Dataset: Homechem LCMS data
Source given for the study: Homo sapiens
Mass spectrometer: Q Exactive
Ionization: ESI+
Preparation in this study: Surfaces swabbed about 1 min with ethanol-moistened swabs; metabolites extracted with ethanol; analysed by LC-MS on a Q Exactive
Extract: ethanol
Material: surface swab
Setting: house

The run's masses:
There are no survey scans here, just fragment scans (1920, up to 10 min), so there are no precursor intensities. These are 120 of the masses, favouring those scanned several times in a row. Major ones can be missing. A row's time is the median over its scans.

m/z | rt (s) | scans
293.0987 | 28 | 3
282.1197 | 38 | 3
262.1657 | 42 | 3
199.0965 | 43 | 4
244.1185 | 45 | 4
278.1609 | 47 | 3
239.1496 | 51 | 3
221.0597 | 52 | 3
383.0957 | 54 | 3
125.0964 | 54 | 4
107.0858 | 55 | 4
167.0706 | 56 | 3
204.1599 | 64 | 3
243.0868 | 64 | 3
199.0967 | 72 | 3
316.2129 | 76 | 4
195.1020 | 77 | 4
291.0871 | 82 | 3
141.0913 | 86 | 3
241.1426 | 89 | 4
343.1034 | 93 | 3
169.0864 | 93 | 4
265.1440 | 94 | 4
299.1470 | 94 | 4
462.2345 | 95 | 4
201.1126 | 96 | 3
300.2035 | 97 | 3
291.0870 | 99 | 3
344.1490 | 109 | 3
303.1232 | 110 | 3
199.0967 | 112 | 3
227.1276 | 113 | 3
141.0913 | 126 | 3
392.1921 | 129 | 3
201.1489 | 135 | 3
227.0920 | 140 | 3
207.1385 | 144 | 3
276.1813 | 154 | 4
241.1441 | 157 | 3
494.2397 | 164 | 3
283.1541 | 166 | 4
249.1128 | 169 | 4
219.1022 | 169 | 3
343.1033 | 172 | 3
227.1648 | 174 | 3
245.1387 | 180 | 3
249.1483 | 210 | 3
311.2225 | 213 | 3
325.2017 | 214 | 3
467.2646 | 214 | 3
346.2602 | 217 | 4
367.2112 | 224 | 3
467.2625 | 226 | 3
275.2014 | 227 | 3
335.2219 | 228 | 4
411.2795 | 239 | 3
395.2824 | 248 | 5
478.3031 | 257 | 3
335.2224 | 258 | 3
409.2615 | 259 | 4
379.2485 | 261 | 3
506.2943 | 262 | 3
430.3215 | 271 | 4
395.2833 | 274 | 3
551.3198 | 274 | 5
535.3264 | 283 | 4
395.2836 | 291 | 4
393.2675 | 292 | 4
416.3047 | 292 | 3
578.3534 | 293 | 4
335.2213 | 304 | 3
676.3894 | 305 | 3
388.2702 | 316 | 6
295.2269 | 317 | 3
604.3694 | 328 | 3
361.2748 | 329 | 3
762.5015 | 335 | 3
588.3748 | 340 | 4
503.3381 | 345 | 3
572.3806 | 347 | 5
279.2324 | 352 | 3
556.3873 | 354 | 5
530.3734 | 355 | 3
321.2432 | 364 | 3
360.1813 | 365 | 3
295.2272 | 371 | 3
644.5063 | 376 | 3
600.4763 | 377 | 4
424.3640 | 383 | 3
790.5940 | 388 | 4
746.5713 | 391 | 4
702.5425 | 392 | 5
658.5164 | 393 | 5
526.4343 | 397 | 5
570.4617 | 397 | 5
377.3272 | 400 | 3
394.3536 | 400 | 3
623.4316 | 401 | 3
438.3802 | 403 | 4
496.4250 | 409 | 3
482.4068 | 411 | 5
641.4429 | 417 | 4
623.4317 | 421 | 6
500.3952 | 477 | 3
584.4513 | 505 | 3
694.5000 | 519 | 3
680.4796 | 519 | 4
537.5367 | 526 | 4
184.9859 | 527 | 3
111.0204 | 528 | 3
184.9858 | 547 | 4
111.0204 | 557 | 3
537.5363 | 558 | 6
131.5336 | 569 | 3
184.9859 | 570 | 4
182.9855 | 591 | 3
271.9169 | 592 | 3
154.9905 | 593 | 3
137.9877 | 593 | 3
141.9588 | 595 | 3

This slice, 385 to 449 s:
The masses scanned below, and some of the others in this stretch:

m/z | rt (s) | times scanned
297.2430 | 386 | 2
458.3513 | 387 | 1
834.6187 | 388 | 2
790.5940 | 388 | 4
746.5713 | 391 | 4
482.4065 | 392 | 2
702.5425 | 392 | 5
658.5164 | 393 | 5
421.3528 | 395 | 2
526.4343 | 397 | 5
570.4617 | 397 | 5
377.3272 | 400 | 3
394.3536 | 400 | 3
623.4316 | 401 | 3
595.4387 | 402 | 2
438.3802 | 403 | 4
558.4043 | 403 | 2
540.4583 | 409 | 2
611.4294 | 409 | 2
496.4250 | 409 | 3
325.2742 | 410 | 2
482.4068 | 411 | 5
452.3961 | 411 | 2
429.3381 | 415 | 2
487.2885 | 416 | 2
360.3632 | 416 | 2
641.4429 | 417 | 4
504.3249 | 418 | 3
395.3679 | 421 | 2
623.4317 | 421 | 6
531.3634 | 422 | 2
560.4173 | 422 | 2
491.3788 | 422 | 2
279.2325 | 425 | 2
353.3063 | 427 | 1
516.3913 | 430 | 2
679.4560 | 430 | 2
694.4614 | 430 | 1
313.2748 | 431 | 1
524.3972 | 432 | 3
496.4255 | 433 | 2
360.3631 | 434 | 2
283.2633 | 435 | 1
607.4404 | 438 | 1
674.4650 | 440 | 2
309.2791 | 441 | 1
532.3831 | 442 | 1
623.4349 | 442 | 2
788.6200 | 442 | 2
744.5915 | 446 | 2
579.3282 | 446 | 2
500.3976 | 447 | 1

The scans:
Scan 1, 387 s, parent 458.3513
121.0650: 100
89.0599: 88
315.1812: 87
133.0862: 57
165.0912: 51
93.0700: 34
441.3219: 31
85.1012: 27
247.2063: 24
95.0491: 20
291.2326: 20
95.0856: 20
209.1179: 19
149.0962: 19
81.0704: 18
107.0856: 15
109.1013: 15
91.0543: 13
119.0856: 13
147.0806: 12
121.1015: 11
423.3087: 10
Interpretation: Ion C25H48NO6+, likely [M+NH4]+ of C25H44O6; structure open. (p = 0.97).
Peaks:
81.0704 C6H9+
85.1012 C6H13+
91.0543 C7H7+
93.0700 C7H9+
95.0491 C6H7O+
95.0856 C7H11+
107.0856 C8H11+
109.1013 C8H13+
119.0856 C9H11+
121.0650 C8H9O+
147.0806 C10H11O+
149.0962 C10H13O+
165.0912 C10H13O2+
209.1179 C12H17O3+
247.2063 C17H27O+
315.1812 C16H27O6+
441.3219 C25H45O6+ (loss of NH3)
Candidates for C25H44O6 [M+NH4]+, with the chance of each:
CCCCCCC(C)(C)c1ccc(OCCOCCOCCOCCOCCO)cc1 15%
CCCCCCCCCc1ccc(OCCOCCOCCOCCOCCO)cc1 12%
not listed 73%

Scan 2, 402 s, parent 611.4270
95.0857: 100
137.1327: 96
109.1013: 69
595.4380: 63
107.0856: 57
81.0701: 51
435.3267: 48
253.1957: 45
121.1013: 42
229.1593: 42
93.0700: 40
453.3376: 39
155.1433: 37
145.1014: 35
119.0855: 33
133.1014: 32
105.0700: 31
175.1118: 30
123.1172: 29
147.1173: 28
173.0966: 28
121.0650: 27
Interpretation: Candidate ion formulas, none certain: C33H59N2O8+, score 0.39. Small ions: 155.1433 C10H19O+, 147.1173 C11H15+, 145.1014 C11H13+, 137.1327 C10H17+, 123.1172 C9H15+, 121.0650 C8H9O+, 119.0855 C9H11+, 109.1013 C8H13+, 107.0856 C8H11+, 105.0700 C8H9+, 95.0857 C7H11+, 93.0700 C7H9+, 81.0701 C6H9+.

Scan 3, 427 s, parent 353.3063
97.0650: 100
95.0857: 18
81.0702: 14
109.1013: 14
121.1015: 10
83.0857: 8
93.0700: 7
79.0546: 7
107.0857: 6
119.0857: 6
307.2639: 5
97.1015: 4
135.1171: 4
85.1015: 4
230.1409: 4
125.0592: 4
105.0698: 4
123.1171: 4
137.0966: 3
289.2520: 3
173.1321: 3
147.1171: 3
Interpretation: Tentative composition C22H41O3+. (p = 0.72).
Peaks:
79.0546 C6H7+
81.0702 C6H9+
83.0857 C6H11+
93.0700 C7H9+
95.0857 C7H11+
97.0650 C6H9O+
97.1015 C7H13+
107.0857 C8H11+
109.1013 C8H13+
119.0857 C9H11+
135.1171 C10H15+
307.2639 C20H35O2+ (loss of C2H6O)

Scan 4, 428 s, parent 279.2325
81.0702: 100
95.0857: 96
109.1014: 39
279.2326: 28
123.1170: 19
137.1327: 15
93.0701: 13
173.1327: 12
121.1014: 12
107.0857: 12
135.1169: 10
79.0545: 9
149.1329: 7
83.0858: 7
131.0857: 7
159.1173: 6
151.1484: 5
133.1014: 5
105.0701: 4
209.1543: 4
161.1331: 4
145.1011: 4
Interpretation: C18H30O2, seen as [M+H]+: FA 18:3. The chain is known only by its carbons and double bonds.
Peaks:
79.0545 C6H7+
81.0702 C6H9+
83.0858 C6H11+
93.0701 C7H9+
95.0857 C7H11+
105.0701 C8H9+
107.0857 C8H11+
109.1014 C8H13+
123.1170 C9H15+
131.0857 C10H11+
135.1169 C10H15+
137.1327 C10H17+
145.1011 C11H13+
149.1329 C11H17+
151.1484 C11H19+
161.1331 C12H17+
209.1543 C13H21O2+ (loss of C5H10)
279.2326 precursor

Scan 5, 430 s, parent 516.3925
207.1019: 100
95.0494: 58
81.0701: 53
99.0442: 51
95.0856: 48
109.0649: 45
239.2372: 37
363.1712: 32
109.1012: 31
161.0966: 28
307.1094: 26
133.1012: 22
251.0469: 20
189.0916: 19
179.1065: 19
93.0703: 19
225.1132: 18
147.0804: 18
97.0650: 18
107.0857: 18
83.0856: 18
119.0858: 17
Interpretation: Ion C28H54NO7+, likely [M+NH4]+ of C28H50O7; structure open. (p = 0.77).
Peaks:
81.0701 C6H9+
83.0856 C6H11+
93.0703 C7H9+
95.0494 C6H7O+
95.0856 C7H11+
97.0650 C6H9O+
99.0442 C5H7O2+
107.0857 C8H11+
109.0649 C7H9O+
109.1012 C8H13+
119.0858 C9H11+
147.0804 C10H11O+
161.0966 C11H13O+
179.1065 C11H15O2+
189.0916 C12H13O2+
207.1019 C12H15O3+
225.1132 C12H17O4+
239.2372 C16H31O+
Candidates for C28H50O7 [M+NH4]+, with the chance of each:
CCCCCCCCCCCCCCCC(=O)OCC1OC2(O)C(C)(C)C2(O)C2(O)C(C)(C)C12O 16%
not listed 84%

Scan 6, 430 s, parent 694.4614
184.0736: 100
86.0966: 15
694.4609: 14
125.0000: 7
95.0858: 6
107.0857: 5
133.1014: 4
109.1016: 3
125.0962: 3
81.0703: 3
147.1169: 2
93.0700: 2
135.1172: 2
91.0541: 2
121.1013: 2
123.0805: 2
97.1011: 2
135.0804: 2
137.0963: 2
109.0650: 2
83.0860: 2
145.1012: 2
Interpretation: Candidate ion formulas, none certain: C42H65NO5P+, score 0.11. Small ions: 107.0857 C8H11+, 95.0858 C7H11+, 86.0966 C5H12N+.

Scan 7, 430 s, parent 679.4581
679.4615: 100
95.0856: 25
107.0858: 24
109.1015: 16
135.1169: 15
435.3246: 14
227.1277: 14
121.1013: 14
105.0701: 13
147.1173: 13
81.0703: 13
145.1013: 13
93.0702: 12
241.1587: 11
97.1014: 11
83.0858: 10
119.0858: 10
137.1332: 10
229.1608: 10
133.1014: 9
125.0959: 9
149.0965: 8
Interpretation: Candidate ion formulas, none certain: C42H63O7+, score 0.83. Top candidate: [M+H]+ of C42H62O7. If C42H63O7+: fragment formulas: 241.1587 C17H21O+, 227.1277 C12H19O4+, 149.0965 C10H13O+, 147.1173 C11H15+, 145.1013 C11H13+, 137.1332 C10H17+, 135.1169 C10H15+, 119.0858 C9H11+, 109.1015 C8H13+, 107.0858 C8H11+, 105.0701 C8H9+, 97.1014 C7H13+, 95.0856 C7H11+, 93.0702 C7H9+, 83.0858 C6H11+, 81.0703 C6H9+.

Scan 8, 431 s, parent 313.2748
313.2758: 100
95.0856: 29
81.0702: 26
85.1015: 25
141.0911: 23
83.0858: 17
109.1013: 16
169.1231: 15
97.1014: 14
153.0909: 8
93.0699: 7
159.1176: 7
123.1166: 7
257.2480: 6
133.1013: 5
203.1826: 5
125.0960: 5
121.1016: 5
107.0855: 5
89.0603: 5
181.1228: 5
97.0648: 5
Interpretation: Ion formula C19H37O3+; adduct and structure open. (p = 1.00).
Peaks:
81.0702 C6H9+
83.0858 C6H11+
85.1015 C6H13+
93.0699 C7H9+
95.0856 C7H11+
97.0648 C6H9O+
97.1014 C7H13+
107.0855 C8H11+
109.1013 C8H13+
123.1166 C9H15+
141.0911 C8H13O2+
153.0909 C9H13O2+
159.1176 C12H15+
169.1231 C10H17O2+
257.2480 C16H33O2+ (loss of C3H4O)
313.2758 precursor

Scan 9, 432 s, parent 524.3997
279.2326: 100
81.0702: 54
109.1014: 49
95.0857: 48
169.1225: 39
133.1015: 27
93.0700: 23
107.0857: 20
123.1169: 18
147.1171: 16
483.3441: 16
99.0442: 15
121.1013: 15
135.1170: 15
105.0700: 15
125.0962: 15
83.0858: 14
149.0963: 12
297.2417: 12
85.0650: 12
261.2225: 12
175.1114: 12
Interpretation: Candidate ion formulas, none certain: C27H58NO6S+, score 0.15. Small ions: 169.1225 C10H17O2+, 149.0963 C10H13O+, 147.1171 C11H15+, 135.1170 C10H15+, 123.1169 C9H15+, 109.1014 C8H13+, 107.0857 C8H11+, 105.0700 C8H9+, 99.0442 C5H7O2+, 95.0857 C7H11+, 93.0700 C7H9+, 85.0650 C5H9O+, 83.0858 C6H11+, 81.0702 C6H9+.

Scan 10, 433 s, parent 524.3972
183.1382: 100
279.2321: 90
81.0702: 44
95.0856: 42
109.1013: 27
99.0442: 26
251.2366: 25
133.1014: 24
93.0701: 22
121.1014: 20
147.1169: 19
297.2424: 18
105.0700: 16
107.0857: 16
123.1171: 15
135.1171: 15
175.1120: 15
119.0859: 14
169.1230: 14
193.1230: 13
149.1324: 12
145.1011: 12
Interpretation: Tentative composition C30H54NO6+. This scan alone may not settle the call. (p = 0.76).
Peaks:
81.0702 C6H9+
93.0701 C7H9+
95.0856 C7H11+
99.0442 C5H7O2+
105.0700 C8H9+
107.0857 C8H11+
109.1013 C8H13+
119.0859 C9H11+
123.1171 C9H15+
135.1171 C10H15+
145.1011 C11H13+
147.1169 C11H15+
149.1324 C11H17+
169.1230 C10H17O2+
175.1120 C12H15O+
183.1382 C11H19O2+
193.1230 C12H17O2+
251.2366 C17H31O+
279.2321 C18H31O2+
297.2424 C18H33O3+

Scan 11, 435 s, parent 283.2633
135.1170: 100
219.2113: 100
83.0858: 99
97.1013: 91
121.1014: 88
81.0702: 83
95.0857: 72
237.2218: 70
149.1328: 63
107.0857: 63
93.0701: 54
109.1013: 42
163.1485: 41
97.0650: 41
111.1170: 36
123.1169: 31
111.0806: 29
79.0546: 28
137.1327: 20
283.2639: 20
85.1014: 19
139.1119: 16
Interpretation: Ion formula C18H35O2+; adduct and structure open. (p = 1.00).
Peaks:
79.0546 C6H7+
81.0702 C6H9+
83.0858 C6H11+
85.1014 C6H13+
93.0701 C7H9+
95.0857 C7H11+
97.0650 C6H9O+
97.1013 C7H13+
107.0857 C8H11+
109.1013 C8H13+
111.0806 C7H11O+
111.1170 C8H15+
123.1169 C9H15+
135.1170 C10H15+
137.1327 C10H17+
139.1119 C9H15O+
149.1328 C11H17+
219.2113 C16H27+
237.2218 C16H29O+ (loss of C2H6O)
283.2639 precursor

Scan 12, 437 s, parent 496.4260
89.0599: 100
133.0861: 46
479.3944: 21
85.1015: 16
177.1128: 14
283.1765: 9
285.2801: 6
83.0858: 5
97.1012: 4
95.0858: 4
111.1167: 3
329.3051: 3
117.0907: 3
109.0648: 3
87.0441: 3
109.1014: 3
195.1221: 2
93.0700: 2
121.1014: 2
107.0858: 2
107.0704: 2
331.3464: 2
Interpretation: Small ions: 89.0599 C4H9O2+, 85.1015 C6H13+.

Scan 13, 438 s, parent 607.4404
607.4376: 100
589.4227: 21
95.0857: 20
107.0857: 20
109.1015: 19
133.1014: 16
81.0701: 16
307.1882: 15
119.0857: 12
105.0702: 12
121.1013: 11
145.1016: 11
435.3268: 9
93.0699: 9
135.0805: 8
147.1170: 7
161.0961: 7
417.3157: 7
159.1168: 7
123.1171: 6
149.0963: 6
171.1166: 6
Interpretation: Small ions: 171.1166 C13H15+, 159.1168 C12H15+, 149.0963 C10H13O+, 147.1170 C11H15+, 145.1016 C11H13+, 123.1171 C9H15+, 119.0857 C9H11+, 109.1015 C8H13+, 107.0857 C8H11+, 105.0702 C8H9+, 95.0857 C7H11+, 93.0699 C7H9+, 81.0701 C6H9+.

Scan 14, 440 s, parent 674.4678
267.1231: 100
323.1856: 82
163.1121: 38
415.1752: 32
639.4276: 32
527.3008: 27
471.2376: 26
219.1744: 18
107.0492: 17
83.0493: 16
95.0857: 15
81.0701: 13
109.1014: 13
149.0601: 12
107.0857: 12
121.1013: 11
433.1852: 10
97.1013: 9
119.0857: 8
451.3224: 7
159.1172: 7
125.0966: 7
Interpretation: Tentatively CC(C)(C)c1cc(CCC(=O)OCC(CO)(CO)COC(=O)CCc2cc(C(C)(C)C)c(O)c(C(C)(C)C)c2)cc(C(C)(C)C)c1O or a related isomer (C39H60O8, [M+NH4]+). (p = 0.51).
Peaks:
81.0701 C6H9+
83.0493 C5H7O+
95.0857 C7H11+
97.1013 C7H13+
107.0492 C7H7O+
107.0857 C8H11+
109.1014 C8H13+
119.0857 C9H11+
149.0601 C9H9O2+
159.1172 C12H15+
163.1121 C11H15O+
219.1744 C15H23O+
267.1231 C14H19O5+
323.1856 C18H27O5+
433.1852 C23H29O8+
451.3224 C30H43O3+
639.4276 C39H59O7+ (loss of H2O + NH3)
Candidates for C39H60O8 [M+NH4]+, with the chance of each:
CC(C)(C)c1cc(CCC(=O)OCC(CO)(CO)COC(=O)CCc2cc(C(C)(C)C)c(O)c(C(C)(C)C)c2)cc(C(C)(C)C)c1O 36%
not listed 64%

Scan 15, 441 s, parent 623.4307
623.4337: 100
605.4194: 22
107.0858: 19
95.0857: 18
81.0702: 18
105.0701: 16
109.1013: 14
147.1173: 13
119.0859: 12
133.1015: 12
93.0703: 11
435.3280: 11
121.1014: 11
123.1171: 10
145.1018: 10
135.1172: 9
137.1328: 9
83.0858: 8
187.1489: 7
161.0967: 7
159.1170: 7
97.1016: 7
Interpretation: Tentative composition C39H59O6+. (p = 0.58).
Peaks:
81.0702 C6H9+
83.0858 C6H11+
93.0703 C7H9+
95.0857 C7H11+
97.1016 C7H13+
105.0701 C8H9+
107.0858 C8H11+
109.1013 C8H13+
119.0859 C9H11+
123.1171 C9H15+
135.1172 C10H15+
137.1328 C10H17+
145.1018 C11H13+
147.1173 C11H15+
159.1170 C12H15+
161.0967 C11H13O+
187.1489 C14H19+
435.3280 C30H43O2+
605.4194 C39H57O5+ (loss of H2O)
623.4337 precursor

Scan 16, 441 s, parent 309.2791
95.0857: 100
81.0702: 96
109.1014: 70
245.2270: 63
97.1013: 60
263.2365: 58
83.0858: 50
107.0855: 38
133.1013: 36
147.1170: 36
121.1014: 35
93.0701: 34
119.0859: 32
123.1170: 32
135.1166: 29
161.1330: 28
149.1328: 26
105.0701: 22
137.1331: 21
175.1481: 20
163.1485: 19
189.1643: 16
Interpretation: Ion formula C20H37O2+; adduct and structure open. (p = 1.00).
Peaks:
81.0702 C6H9+
83.0858 C6H11+
93.0701 C7H9+
95.0857 C7H11+
97.1013 C7H13+
105.0701 C8H9+
107.0855 C8H11+
109.1014 C8H13+
119.0859 C9H11+
123.1170 C9H15+
135.1166 C10H15+
137.1331 C10H17+
147.1170 C11H15+
149.1328 C11H17+
161.1330 C12H17+
163.1485 C12H19+
245.2270 C18H29+
263.2365 C18H31O+ (loss of C2H6O)

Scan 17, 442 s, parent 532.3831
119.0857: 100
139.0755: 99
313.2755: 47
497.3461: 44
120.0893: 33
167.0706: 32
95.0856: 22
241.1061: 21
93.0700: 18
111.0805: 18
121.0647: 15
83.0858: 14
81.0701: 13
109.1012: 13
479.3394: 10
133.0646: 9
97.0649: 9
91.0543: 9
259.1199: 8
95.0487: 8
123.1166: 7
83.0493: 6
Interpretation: Ion C28H54NO8+, likely [M+NH4]+ of C28H50O8; structure open. (p = 0.95).
Peaks:
81.0701 C6H9+
83.0493 C5H7O+
83.0858 C6H11+
91.0543 C7H7+
93.0700 C7H9+
95.0487 C6H7O+
95.0856 C7H11+
97.0649 C6H9O+
109.1012 C8H13+
111.0805 C7H11O+
119.0857 C9H11+
121.0647 C8H9O+
123.1166 C9H15+
133.0646 C9H9O+
139.0755 C8H11O2+
167.0706 C9H11O3+
313.2755 C19H37O3+
479.3394 C28H47O6+ (loss of 2 H2O + NH3)

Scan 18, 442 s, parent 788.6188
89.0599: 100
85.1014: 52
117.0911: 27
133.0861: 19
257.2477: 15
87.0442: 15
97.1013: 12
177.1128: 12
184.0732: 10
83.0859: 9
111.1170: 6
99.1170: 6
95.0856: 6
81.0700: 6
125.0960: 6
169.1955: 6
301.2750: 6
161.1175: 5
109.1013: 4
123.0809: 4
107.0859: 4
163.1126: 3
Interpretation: Small ions: 169.1955 C12H25+, 117.0911 C6H13O2+, 111.1170 C8H15+, 99.1170 C7H15+, 97.1013 C7H13+, 95.0856 C7H11+, 89.0599 C4H9O2+, 87.0442 C4H7O2+, 85.1014 C6H13+, 83.0859 C6H11+, 81.0700 C6H9+.

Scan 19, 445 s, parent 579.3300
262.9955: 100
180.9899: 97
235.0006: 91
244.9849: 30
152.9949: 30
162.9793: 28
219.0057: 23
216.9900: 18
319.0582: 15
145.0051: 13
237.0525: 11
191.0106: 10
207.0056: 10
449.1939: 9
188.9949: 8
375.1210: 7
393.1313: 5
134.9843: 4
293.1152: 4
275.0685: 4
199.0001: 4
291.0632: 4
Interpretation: Tentative composition C28H52O10P+. (p = 0.67).
Peaks:
134.9843 C3H4O4P+
145.0051 C5H6O3P+
152.9949 C3H6O5P+
162.9793 C4H4O5P+
180.9899 C4H6O6P+
188.9949 C6H6O5P+
191.0106 C6H8O5P+
207.0056 C6H8O6P+
216.9900 C7H6O6P+
219.0057 C7H8O6P+
235.0006 C7H8O7P+
237.0525 C8H14O6P+
244.9849 C8H6O7P+
262.9955 C8H8O8P+
393.1313 C16H26O9P+
449.1939 C20H34O9P+

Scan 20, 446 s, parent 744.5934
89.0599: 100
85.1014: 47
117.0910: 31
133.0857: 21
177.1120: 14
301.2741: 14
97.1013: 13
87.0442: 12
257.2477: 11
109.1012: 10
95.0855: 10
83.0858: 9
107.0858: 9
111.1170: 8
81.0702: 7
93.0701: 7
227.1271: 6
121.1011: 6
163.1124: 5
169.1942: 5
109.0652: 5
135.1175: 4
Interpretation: Small ions: 163.1124 C11H15O+, 117.0910 C6H13O2+, 111.1170 C8H15+, 109.1012 C8H13+, 107.0858 C8H11+, 97.1013 C7H13+, 95.0855 C7H11+, 93.0701 C7H9+, 89.0599 C4H9O2+, 87.0442 C4H7O2+, 85.1014 C6H13+, 83.0858 C6H11+, 81.0702 C6H9+.

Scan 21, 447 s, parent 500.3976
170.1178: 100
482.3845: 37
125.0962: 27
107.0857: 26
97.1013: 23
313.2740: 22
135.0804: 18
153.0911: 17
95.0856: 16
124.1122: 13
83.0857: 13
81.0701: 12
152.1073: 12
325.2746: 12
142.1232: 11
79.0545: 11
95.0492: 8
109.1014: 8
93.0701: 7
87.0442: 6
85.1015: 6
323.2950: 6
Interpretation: Ion C28H54NO6+, likely [M+H]+ of C28H53NO6; structure open. (p = 0.97).
Peaks:
79.0545 C6H7+
81.0701 C6H9+
83.0857 C6H11+
85.1015 C6H13+
87.0442 C4H7O2+
93.0701 C7H9+
95.0492 C6H7O+
95.0856 C7H11+
97.1013 C7H13+
107.0857 C8H11+
109.1014 C8H13+
124.1122 C8H14N+
142.1232 C8H16NO+
152.1073 C9H14NO+
153.0911 C9H13O2+
170.1178 C9H16NO2+
313.2740 C19H37O3+
323.2950 C21H39O2+
325.2746 C20H37O3+
482.3845 C28H52NO5+ (loss of H2O)

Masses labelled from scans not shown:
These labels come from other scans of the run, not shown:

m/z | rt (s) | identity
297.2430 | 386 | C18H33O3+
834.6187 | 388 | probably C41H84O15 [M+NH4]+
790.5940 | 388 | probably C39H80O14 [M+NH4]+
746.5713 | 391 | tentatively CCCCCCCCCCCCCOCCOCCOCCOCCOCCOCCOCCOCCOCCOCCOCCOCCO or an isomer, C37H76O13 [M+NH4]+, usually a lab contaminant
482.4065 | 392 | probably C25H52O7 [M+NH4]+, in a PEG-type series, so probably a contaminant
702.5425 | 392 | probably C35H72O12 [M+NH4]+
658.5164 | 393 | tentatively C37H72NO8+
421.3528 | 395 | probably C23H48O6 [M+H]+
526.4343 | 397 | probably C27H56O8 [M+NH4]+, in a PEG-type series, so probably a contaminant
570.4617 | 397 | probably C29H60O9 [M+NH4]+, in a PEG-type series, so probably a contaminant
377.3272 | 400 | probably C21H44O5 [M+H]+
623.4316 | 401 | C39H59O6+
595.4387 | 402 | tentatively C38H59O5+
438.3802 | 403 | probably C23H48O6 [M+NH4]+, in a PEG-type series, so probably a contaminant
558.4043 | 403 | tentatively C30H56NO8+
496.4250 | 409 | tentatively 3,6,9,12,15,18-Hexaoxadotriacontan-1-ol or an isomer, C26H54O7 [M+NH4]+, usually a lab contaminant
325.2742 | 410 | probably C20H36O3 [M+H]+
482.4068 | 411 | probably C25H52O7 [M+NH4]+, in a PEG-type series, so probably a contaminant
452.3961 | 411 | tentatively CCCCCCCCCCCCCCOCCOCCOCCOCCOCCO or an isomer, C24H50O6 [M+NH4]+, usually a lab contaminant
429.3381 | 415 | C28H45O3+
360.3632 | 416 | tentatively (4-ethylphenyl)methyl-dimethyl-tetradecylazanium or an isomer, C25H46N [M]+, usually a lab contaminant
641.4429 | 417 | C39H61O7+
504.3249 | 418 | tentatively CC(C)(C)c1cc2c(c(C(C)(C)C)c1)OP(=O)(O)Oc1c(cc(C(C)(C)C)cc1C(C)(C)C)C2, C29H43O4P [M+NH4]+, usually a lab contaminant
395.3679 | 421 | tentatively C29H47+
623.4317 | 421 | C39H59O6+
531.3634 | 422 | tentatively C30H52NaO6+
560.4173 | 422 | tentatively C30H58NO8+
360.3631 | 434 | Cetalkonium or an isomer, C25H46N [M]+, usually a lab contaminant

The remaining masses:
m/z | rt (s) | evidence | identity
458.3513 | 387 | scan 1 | probably C25H44O6 [M+NH4]+
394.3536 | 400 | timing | probably [M+NH4]+ of the molecule that gives 377.3272 (C21H44O5)
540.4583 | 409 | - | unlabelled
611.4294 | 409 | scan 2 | unlabelled
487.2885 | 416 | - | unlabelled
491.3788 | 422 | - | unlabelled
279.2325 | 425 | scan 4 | putatively FA 18:3, C18H30O2 [M+H]+
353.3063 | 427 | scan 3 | tentatively C22H41O3+
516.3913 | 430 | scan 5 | probably C28H50O7 [M+NH4]+
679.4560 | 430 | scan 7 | unlabelled
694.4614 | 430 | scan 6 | unlabelled
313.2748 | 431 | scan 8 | C19H37O3+
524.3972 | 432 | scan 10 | tentatively C30H54NO6+
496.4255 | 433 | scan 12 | unlabelled
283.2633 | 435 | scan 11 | C18H35O2+
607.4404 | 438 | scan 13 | unlabelled
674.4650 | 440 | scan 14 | tentatively CC(C)(C)c1cc(CCC(=O)OCC(CO)(CO)COC(=O)CCc2cc(C(C)(C)C)c(O)c(C(C)(C)C)c2)cc(C(C)(C)C)c1O or an isomer, C39H60O8 [M+NH4]+, usually a lab contaminant
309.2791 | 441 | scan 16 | C20H37O2+
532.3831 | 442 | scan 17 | probably C28H50O8 [M+NH4]+
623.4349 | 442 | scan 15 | tentatively C39H59O6+
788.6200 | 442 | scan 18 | unlabelled
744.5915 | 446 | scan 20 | unlabelled
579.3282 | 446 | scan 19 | tentatively C28H52O10P+
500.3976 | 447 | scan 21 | probably C28H53NO6 [M+H]+

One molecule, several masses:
- At 400 s, 2 masses probably come from one molecule, C21H44O5: 377.3272 [M+H]+ and 394.3536 [M+NH4]+.